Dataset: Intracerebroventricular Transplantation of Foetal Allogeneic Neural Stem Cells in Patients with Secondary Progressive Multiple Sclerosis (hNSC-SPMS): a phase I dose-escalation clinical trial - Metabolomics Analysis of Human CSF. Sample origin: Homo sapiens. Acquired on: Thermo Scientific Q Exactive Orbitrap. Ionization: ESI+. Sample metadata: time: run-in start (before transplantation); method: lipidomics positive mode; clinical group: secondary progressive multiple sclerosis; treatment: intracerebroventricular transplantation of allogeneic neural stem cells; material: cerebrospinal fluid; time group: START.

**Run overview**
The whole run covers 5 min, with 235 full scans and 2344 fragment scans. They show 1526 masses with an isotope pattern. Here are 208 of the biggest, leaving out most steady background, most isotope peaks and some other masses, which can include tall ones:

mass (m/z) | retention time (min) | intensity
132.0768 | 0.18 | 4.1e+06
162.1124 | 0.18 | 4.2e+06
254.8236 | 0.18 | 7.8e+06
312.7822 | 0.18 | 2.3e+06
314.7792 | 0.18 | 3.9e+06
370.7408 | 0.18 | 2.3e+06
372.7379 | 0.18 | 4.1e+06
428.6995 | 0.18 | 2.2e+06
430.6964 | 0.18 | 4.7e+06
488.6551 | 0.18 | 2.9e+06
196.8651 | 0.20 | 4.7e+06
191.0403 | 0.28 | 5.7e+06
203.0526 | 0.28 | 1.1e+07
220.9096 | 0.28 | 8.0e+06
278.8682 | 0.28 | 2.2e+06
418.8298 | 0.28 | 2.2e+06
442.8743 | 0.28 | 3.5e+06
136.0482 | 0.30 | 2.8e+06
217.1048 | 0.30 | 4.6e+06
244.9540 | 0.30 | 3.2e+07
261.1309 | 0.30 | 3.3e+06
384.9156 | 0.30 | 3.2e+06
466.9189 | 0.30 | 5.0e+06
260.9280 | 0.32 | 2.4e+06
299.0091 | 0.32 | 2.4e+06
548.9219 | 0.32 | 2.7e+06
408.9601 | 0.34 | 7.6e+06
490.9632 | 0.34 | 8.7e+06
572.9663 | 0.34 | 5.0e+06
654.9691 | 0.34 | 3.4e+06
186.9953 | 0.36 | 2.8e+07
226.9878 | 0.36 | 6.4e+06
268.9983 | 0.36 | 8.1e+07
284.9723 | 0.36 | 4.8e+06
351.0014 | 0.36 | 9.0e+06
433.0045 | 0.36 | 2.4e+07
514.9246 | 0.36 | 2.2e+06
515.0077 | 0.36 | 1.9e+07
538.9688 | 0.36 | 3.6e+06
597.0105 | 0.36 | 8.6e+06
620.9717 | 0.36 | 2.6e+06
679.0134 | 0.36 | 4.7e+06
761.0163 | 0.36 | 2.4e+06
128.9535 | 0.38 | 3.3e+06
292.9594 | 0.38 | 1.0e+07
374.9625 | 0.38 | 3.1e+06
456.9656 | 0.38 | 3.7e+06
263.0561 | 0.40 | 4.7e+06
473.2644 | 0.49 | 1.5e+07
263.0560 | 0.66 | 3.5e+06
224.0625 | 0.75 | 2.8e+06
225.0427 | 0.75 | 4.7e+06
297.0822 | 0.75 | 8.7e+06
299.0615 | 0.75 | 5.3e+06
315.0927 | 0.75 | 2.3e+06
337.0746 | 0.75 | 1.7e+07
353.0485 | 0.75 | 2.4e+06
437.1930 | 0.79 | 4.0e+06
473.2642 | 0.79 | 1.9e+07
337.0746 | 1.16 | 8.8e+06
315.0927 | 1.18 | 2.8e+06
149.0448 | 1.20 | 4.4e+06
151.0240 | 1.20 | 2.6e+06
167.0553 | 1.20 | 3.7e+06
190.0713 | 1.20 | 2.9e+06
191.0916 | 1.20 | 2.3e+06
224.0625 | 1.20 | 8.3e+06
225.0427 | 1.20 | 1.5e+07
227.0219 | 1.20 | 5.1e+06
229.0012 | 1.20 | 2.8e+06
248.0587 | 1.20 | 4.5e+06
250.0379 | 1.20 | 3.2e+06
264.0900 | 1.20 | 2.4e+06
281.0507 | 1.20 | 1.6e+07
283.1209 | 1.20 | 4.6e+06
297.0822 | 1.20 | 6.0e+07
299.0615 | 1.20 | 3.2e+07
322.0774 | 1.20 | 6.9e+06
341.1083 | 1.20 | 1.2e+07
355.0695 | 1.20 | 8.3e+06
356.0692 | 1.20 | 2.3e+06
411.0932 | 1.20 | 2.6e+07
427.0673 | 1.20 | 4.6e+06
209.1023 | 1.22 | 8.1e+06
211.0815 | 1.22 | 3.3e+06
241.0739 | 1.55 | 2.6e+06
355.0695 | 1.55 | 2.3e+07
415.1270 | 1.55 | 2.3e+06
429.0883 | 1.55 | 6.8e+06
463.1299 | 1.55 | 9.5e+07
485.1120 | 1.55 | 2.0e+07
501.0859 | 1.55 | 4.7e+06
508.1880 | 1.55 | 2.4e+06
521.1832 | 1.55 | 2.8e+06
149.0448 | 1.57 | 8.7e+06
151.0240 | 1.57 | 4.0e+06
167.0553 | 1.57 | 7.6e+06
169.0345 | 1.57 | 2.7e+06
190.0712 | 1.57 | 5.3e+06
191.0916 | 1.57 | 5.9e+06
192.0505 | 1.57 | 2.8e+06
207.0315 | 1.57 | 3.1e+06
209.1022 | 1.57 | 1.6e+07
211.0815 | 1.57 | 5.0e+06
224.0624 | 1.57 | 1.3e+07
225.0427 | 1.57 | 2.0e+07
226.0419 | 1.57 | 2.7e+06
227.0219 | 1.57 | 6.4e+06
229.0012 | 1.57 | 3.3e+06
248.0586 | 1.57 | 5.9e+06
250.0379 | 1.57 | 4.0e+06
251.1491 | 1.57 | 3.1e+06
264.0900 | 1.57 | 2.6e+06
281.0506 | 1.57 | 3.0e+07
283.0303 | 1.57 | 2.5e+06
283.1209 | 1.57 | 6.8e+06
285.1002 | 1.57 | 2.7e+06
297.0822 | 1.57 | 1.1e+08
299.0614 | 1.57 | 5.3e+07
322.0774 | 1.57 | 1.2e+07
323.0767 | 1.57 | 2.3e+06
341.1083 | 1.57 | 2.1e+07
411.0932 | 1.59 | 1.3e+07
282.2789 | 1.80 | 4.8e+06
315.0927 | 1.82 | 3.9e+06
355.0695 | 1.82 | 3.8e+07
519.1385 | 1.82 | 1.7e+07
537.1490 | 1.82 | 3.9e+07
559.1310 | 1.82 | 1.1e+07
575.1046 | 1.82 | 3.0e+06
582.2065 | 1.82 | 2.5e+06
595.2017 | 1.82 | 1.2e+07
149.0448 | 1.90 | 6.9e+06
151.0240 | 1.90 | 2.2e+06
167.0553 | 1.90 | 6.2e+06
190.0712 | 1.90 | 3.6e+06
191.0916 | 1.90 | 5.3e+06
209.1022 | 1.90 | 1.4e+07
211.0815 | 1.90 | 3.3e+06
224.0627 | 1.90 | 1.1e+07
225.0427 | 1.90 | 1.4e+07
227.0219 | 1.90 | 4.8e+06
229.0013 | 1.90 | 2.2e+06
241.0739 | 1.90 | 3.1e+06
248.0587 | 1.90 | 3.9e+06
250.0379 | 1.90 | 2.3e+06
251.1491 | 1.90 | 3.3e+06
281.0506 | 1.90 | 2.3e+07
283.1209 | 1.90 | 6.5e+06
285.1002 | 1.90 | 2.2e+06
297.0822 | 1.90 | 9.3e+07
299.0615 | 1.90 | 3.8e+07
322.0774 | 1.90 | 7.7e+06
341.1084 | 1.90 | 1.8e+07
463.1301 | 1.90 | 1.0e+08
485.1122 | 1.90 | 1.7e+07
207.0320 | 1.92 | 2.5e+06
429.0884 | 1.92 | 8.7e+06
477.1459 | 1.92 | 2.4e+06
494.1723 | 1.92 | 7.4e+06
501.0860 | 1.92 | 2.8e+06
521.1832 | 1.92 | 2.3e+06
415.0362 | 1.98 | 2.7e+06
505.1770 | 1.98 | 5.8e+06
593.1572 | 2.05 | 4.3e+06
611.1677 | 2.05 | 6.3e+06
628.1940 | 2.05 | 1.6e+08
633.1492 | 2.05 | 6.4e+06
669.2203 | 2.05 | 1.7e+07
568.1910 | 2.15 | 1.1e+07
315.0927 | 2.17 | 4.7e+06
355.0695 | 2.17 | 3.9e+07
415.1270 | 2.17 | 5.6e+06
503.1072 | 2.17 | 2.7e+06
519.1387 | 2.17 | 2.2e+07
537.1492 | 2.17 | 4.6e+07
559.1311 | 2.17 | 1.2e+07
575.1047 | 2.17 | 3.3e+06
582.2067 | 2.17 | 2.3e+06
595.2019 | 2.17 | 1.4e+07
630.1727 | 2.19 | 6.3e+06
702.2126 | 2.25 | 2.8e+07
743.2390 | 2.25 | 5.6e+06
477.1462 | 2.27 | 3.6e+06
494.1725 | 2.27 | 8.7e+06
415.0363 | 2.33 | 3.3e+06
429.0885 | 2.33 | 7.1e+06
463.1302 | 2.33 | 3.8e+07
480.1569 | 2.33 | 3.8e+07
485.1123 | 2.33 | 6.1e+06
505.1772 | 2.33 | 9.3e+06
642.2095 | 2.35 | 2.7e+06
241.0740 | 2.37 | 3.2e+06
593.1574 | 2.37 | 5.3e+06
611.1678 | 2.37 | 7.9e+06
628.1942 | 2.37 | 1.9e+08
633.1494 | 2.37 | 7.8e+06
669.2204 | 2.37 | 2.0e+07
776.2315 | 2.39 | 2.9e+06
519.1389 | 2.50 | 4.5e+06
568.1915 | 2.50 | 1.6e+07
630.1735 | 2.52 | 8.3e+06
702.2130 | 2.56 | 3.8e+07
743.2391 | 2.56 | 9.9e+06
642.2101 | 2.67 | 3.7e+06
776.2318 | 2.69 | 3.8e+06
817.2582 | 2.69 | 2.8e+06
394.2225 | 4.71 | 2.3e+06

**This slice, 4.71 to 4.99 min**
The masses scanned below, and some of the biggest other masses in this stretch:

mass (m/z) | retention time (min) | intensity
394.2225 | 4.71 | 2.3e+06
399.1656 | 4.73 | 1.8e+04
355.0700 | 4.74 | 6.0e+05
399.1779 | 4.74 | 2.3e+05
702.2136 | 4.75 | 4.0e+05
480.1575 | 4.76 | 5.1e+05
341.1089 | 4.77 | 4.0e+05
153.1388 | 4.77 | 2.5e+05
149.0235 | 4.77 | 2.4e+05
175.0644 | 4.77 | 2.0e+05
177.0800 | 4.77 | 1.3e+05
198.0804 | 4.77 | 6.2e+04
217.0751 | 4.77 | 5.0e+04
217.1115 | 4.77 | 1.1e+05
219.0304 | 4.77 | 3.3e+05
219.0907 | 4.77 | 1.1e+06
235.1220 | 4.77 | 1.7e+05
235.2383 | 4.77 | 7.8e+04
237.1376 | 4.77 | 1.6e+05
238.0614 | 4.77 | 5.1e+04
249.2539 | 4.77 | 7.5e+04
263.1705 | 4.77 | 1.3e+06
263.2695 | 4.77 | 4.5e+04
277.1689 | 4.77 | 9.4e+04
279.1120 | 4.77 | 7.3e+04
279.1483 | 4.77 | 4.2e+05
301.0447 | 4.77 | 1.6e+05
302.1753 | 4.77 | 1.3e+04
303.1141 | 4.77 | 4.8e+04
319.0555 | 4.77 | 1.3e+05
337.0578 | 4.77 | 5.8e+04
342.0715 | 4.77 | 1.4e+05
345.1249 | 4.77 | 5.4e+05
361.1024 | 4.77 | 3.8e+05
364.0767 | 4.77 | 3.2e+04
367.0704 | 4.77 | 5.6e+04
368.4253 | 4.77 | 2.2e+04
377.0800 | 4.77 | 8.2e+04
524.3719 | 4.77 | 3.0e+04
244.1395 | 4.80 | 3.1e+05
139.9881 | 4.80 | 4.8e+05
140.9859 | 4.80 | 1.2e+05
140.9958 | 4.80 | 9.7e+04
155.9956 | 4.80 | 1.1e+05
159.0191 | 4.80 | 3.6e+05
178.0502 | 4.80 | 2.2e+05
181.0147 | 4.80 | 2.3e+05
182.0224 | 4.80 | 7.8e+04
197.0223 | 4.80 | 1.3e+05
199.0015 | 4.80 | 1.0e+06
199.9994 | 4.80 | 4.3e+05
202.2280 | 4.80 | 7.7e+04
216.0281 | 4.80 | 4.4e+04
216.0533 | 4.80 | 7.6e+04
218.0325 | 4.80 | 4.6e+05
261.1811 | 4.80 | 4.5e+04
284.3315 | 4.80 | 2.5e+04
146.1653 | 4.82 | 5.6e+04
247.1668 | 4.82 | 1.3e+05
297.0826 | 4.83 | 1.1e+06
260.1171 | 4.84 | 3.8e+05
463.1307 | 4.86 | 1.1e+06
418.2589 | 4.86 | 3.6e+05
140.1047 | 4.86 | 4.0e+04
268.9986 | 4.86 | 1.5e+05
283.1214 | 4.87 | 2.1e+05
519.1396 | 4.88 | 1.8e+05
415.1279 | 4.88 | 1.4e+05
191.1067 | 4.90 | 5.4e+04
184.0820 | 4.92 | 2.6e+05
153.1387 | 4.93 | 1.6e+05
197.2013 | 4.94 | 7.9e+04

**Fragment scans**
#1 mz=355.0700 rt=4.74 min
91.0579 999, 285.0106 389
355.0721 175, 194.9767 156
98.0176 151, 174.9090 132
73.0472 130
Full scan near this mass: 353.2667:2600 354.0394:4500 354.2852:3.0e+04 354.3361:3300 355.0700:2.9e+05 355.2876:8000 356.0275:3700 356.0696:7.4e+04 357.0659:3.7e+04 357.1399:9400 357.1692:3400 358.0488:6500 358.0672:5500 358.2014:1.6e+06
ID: Reads as siloxane background ion. Confidence 0.95.

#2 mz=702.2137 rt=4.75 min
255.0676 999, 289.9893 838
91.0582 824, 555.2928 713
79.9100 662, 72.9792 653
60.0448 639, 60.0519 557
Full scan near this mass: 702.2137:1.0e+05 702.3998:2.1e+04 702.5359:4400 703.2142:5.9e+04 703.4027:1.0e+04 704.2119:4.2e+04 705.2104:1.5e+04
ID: Reads as siloxane background ion. This scan alone may not settle the call. Confidence 0.93.

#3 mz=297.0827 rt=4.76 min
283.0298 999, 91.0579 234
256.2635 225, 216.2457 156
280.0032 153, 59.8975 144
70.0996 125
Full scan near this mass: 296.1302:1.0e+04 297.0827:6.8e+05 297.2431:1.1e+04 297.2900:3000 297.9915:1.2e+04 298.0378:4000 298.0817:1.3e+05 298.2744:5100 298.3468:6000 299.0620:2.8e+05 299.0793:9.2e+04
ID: Reads as metal adduct ion. This scan alone may not settle the call. Confidence 0.75.

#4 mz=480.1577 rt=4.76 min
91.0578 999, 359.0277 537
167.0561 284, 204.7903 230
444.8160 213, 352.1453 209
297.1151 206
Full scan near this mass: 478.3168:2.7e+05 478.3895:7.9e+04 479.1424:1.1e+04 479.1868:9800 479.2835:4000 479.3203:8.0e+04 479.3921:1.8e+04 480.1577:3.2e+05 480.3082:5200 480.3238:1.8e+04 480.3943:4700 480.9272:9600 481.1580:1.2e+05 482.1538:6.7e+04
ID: Reads as siloxane background ion. Confidence 0.95.

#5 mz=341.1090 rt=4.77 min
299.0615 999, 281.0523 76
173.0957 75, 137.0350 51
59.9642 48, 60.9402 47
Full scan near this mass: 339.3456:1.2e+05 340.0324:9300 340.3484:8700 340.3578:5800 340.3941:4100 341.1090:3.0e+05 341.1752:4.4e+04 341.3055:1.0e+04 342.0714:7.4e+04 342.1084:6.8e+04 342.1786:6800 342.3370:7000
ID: Reads as siloxane background ion. Confidence 0.95.

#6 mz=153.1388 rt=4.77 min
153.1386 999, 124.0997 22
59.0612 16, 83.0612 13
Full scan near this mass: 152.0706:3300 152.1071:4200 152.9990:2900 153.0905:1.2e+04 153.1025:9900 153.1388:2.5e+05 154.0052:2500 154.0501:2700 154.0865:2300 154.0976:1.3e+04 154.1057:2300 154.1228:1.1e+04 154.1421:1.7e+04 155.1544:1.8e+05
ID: Tentative composition C9H17N2+. Confidence 0.87.
Fragment ions: 59.0612 C2H7N2+ loss of C7H10 | 83.0612 C4H7N2+ loss of C5H10 | 153.1386 C9H17N2+ precursor

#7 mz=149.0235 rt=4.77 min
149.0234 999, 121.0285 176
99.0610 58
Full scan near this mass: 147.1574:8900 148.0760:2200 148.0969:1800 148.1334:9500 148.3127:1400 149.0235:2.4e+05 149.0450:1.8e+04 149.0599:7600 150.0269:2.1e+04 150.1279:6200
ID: Ion formula C8H5O3+; adduct and structure open. This scan alone may not settle the call. Confidence 0.98.
Fragment ions: 121.0285 C7H5O2+ loss of CO | 149.0234 C8H5O3+ precursor

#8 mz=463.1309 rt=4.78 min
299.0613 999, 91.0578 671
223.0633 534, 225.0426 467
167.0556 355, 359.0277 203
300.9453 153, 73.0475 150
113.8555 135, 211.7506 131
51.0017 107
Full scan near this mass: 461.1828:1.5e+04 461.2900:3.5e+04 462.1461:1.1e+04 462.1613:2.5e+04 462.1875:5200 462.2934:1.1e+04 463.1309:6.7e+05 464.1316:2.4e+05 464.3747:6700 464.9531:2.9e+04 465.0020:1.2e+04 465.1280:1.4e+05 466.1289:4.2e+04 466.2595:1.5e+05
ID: Reads as siloxane background ion. Confidence 0.90.

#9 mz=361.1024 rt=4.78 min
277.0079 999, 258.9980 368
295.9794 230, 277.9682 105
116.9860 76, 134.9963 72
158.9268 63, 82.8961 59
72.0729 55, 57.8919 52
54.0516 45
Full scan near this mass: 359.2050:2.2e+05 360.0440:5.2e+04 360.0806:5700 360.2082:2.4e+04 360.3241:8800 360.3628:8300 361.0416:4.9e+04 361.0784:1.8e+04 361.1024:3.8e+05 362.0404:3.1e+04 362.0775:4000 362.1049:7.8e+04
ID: Formula candidates: C13H26KN2O3S2+ 0.11. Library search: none.

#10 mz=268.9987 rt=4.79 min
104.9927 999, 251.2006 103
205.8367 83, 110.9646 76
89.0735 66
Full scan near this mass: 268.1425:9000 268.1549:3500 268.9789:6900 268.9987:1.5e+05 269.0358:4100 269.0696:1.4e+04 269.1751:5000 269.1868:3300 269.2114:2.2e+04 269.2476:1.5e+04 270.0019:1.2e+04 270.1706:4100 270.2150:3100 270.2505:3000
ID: Probably not a sample metabolite as such: salt cluster ion, C6H9O6Na4+. This scan alone may not settle the call. Confidence 0.95.

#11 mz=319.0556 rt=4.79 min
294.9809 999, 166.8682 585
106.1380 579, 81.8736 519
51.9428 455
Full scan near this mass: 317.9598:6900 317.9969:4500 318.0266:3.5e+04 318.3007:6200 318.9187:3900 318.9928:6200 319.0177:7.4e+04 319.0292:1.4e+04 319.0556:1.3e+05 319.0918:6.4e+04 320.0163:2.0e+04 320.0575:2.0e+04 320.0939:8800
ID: Reads as inorganic or metal-containing ion. Confidence 0.65. The spectrum may be mixed.

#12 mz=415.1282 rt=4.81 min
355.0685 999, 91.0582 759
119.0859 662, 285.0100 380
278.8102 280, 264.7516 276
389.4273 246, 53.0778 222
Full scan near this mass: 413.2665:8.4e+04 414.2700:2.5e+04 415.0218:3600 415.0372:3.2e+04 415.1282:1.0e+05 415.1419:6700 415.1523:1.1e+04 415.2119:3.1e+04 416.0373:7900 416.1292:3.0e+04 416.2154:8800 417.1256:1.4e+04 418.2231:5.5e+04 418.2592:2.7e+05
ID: Reads as siloxane background ion. Confidence 0.95.

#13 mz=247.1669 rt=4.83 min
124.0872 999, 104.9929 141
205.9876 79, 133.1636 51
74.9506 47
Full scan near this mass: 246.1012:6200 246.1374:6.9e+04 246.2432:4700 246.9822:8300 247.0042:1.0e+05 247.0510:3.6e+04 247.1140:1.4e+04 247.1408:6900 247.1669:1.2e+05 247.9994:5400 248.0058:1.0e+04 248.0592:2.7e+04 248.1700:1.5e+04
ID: Possibly a dimer of the ion at 124.0872. No confident formula. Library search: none. The spectrum may be mixed.

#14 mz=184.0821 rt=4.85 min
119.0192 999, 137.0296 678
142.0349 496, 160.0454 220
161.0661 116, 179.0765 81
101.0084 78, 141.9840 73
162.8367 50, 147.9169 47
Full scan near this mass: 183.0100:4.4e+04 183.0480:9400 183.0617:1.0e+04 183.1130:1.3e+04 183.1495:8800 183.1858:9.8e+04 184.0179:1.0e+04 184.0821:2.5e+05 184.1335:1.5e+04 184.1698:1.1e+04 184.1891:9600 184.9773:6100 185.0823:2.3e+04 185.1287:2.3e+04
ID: Probably not a sample metabolite as such: magnesium adduct ion, MgC7H14NO3+. Confidence 0.67.

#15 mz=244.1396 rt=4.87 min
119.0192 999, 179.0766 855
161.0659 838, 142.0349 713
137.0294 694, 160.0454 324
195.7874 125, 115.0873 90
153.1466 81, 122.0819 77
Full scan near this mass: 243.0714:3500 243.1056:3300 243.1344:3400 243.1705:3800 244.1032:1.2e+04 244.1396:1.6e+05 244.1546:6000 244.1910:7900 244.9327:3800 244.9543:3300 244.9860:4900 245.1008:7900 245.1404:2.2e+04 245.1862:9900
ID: No confident formula. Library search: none.

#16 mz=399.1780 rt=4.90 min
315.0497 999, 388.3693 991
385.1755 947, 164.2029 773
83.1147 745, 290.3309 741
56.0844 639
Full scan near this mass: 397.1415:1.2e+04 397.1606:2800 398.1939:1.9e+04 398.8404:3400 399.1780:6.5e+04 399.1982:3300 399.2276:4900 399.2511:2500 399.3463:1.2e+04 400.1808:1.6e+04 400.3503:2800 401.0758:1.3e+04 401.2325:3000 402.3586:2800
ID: Ion formula C21H28NaO6+; adduct and structure open. This ion alone may not settle the call. Some main peaks are unassigned, so the spectrum may be mixed.

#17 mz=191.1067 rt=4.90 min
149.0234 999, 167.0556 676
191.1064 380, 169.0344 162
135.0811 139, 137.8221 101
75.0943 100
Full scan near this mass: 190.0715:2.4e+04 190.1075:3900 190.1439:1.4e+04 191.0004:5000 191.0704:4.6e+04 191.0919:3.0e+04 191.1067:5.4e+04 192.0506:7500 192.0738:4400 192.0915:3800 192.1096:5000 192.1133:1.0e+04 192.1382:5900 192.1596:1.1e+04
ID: Ion formula C12H15O2+; adduct and structure open. This ion alone may not settle the call. Some main peaks are unassigned, so the spectrum may be mixed. The spectrum may be mixed.

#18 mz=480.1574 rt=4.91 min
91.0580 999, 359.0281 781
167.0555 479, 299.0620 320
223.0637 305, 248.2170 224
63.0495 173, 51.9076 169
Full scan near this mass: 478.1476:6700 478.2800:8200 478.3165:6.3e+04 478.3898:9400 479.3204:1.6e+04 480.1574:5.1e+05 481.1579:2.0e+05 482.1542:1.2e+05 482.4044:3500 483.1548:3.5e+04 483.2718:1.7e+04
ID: Reads as siloxane background ion. Confidence 0.95.

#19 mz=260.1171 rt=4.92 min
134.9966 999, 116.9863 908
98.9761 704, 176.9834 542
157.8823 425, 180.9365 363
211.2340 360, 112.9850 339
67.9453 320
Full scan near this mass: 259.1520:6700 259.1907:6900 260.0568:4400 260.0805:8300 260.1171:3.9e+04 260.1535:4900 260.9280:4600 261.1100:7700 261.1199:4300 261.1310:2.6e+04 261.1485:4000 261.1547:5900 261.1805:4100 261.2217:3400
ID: Probably not a sample metabolite as such: calcium adduct ion, CaC10H22NO4+. Confidence 0.51.

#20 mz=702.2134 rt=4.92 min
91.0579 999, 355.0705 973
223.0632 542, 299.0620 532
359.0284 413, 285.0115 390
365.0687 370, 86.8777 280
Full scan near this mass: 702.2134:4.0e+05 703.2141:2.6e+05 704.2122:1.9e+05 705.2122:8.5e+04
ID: Reads as siloxane background ion. Confidence 0.95.

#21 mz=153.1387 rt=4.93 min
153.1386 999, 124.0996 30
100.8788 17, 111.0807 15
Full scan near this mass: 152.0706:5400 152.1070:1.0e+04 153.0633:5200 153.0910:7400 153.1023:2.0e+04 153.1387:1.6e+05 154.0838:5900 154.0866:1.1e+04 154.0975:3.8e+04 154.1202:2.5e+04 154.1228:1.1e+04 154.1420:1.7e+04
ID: Ion formula C9H17N2+; adduct and structure open.

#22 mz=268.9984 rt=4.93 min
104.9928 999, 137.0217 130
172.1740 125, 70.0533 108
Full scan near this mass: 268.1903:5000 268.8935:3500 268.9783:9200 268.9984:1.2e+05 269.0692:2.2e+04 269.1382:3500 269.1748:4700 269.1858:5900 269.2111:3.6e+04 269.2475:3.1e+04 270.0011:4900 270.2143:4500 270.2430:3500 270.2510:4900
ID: Probably not a sample metabolite as such: salt cluster ion, C6H9O6Na4+. This scan alone may not settle the call. Confidence 0.95. The spectrum may be mixed.

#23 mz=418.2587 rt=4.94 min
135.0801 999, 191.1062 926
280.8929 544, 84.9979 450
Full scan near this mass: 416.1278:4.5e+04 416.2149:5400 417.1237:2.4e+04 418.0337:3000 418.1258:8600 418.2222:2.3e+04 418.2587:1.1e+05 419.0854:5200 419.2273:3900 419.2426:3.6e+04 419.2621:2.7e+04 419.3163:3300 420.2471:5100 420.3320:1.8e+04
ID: Ion formula C24H36NO5+; adduct and structure open. This scan alone may not settle the call.

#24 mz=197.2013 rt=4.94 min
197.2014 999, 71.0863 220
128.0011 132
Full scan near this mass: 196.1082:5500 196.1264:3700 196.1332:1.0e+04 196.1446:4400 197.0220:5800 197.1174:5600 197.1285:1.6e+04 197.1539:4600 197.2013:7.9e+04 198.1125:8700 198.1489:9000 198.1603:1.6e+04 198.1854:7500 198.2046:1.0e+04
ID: Ion formula C12H25N2+; adduct and structure open. This scan alone may not settle the call. Confidence 0.94.
Fragment ions: 71.0863 C5H11+ | 197.2014 C12H25N2+ precursor

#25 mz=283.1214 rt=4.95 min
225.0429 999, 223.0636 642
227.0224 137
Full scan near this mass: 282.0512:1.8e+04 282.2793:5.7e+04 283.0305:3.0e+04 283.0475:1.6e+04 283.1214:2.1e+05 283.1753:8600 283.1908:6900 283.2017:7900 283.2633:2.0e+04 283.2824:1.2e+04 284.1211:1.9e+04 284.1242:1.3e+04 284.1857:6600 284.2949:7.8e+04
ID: Reads as siloxane background ion. Confidence 0.95.

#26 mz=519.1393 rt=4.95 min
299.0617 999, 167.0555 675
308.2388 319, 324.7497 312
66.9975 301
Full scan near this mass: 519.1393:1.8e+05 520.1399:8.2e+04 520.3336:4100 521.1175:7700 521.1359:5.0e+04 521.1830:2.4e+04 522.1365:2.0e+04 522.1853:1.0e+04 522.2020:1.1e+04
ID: Reads as siloxane background ion. This scan alone may not settle the call. Confidence 0.93.

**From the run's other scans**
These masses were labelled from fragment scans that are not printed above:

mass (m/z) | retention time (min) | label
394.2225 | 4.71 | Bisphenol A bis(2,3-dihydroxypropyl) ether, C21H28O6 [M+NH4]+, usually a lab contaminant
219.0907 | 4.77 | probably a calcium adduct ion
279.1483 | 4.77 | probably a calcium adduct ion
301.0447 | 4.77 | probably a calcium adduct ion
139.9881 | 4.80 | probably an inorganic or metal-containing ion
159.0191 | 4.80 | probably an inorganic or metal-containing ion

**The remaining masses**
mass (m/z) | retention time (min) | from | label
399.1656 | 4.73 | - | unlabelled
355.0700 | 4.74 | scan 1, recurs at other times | probably a siloxane background ion (perhaps background, or a peak's tail)
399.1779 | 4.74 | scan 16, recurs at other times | probably C21H28NaO6+ (the spectrum may be mixed) (perhaps background, or a peak's tail)
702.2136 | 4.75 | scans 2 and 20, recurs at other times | probably a siloxane background ion (perhaps background, or a peak's tail)
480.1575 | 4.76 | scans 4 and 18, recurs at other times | probably a siloxane background ion (perhaps background, or a peak's tail)
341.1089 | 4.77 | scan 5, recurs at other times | probably a siloxane background ion (perhaps background, or a peak's tail)
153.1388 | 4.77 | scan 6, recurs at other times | tentatively C9H17N2+ (perhaps background, or a peak's tail)
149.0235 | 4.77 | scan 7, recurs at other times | probably C8H5O3+ (perhaps background, or a peak's tail)
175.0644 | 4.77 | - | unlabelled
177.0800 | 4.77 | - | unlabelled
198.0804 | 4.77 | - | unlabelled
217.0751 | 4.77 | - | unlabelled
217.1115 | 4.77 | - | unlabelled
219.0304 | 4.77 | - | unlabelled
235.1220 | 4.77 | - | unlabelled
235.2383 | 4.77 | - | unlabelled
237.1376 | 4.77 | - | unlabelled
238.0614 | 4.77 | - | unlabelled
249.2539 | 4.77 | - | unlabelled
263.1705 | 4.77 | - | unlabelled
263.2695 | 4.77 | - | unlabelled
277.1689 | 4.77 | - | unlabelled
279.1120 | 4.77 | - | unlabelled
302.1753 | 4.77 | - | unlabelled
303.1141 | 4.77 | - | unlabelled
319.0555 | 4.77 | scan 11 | probably an inorganic or metal-containing ion
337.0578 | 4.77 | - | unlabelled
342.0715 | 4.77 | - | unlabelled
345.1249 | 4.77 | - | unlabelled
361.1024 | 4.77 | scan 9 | unlabelled
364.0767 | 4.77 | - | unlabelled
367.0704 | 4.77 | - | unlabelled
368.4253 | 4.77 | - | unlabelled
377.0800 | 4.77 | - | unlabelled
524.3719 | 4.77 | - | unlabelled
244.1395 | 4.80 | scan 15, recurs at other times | unlabelled (perhaps background, or a peak's tail)
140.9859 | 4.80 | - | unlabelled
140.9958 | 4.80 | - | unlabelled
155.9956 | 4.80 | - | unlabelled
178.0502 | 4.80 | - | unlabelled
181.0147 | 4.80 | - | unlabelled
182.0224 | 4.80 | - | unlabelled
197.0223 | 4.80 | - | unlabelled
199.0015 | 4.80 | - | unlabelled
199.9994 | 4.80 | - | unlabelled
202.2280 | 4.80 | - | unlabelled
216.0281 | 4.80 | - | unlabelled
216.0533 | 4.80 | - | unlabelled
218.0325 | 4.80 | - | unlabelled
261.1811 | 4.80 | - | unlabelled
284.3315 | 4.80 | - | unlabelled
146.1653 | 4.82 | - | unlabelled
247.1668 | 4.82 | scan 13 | unlabelled
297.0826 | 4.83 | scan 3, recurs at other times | probably a metal adduct ion (perhaps background, or a peak's tail)
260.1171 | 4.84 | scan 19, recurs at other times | probably a calcium adduct ion (perhaps background, or a peak's tail)
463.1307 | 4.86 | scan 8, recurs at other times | probably a siloxane background ion (perhaps background, or a peak's tail)
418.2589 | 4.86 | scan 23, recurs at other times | probably C24H36NO5+ (perhaps background, or a peak's tail)
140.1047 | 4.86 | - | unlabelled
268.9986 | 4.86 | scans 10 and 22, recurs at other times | probably a salt cluster ion (perhaps background, or a peak's tail)
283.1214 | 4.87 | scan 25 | probably a siloxane background ion
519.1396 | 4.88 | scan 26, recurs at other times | probably a siloxane background ion (perhaps background, or a peak's tail)
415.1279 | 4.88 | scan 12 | probably a siloxane background ion
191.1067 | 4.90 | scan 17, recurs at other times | probably C12H15O2+ (the spectrum may be mixed) (perhaps background, or a peak's tail)
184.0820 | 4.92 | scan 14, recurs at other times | probably a magnesium adduct ion (perhaps background, or a peak's tail)
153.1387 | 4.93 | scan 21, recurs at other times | probably C9H17N2+ (perhaps background, or a peak's tail)
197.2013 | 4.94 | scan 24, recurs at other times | probably C12H25N2+ (perhaps background, or a peak's tail)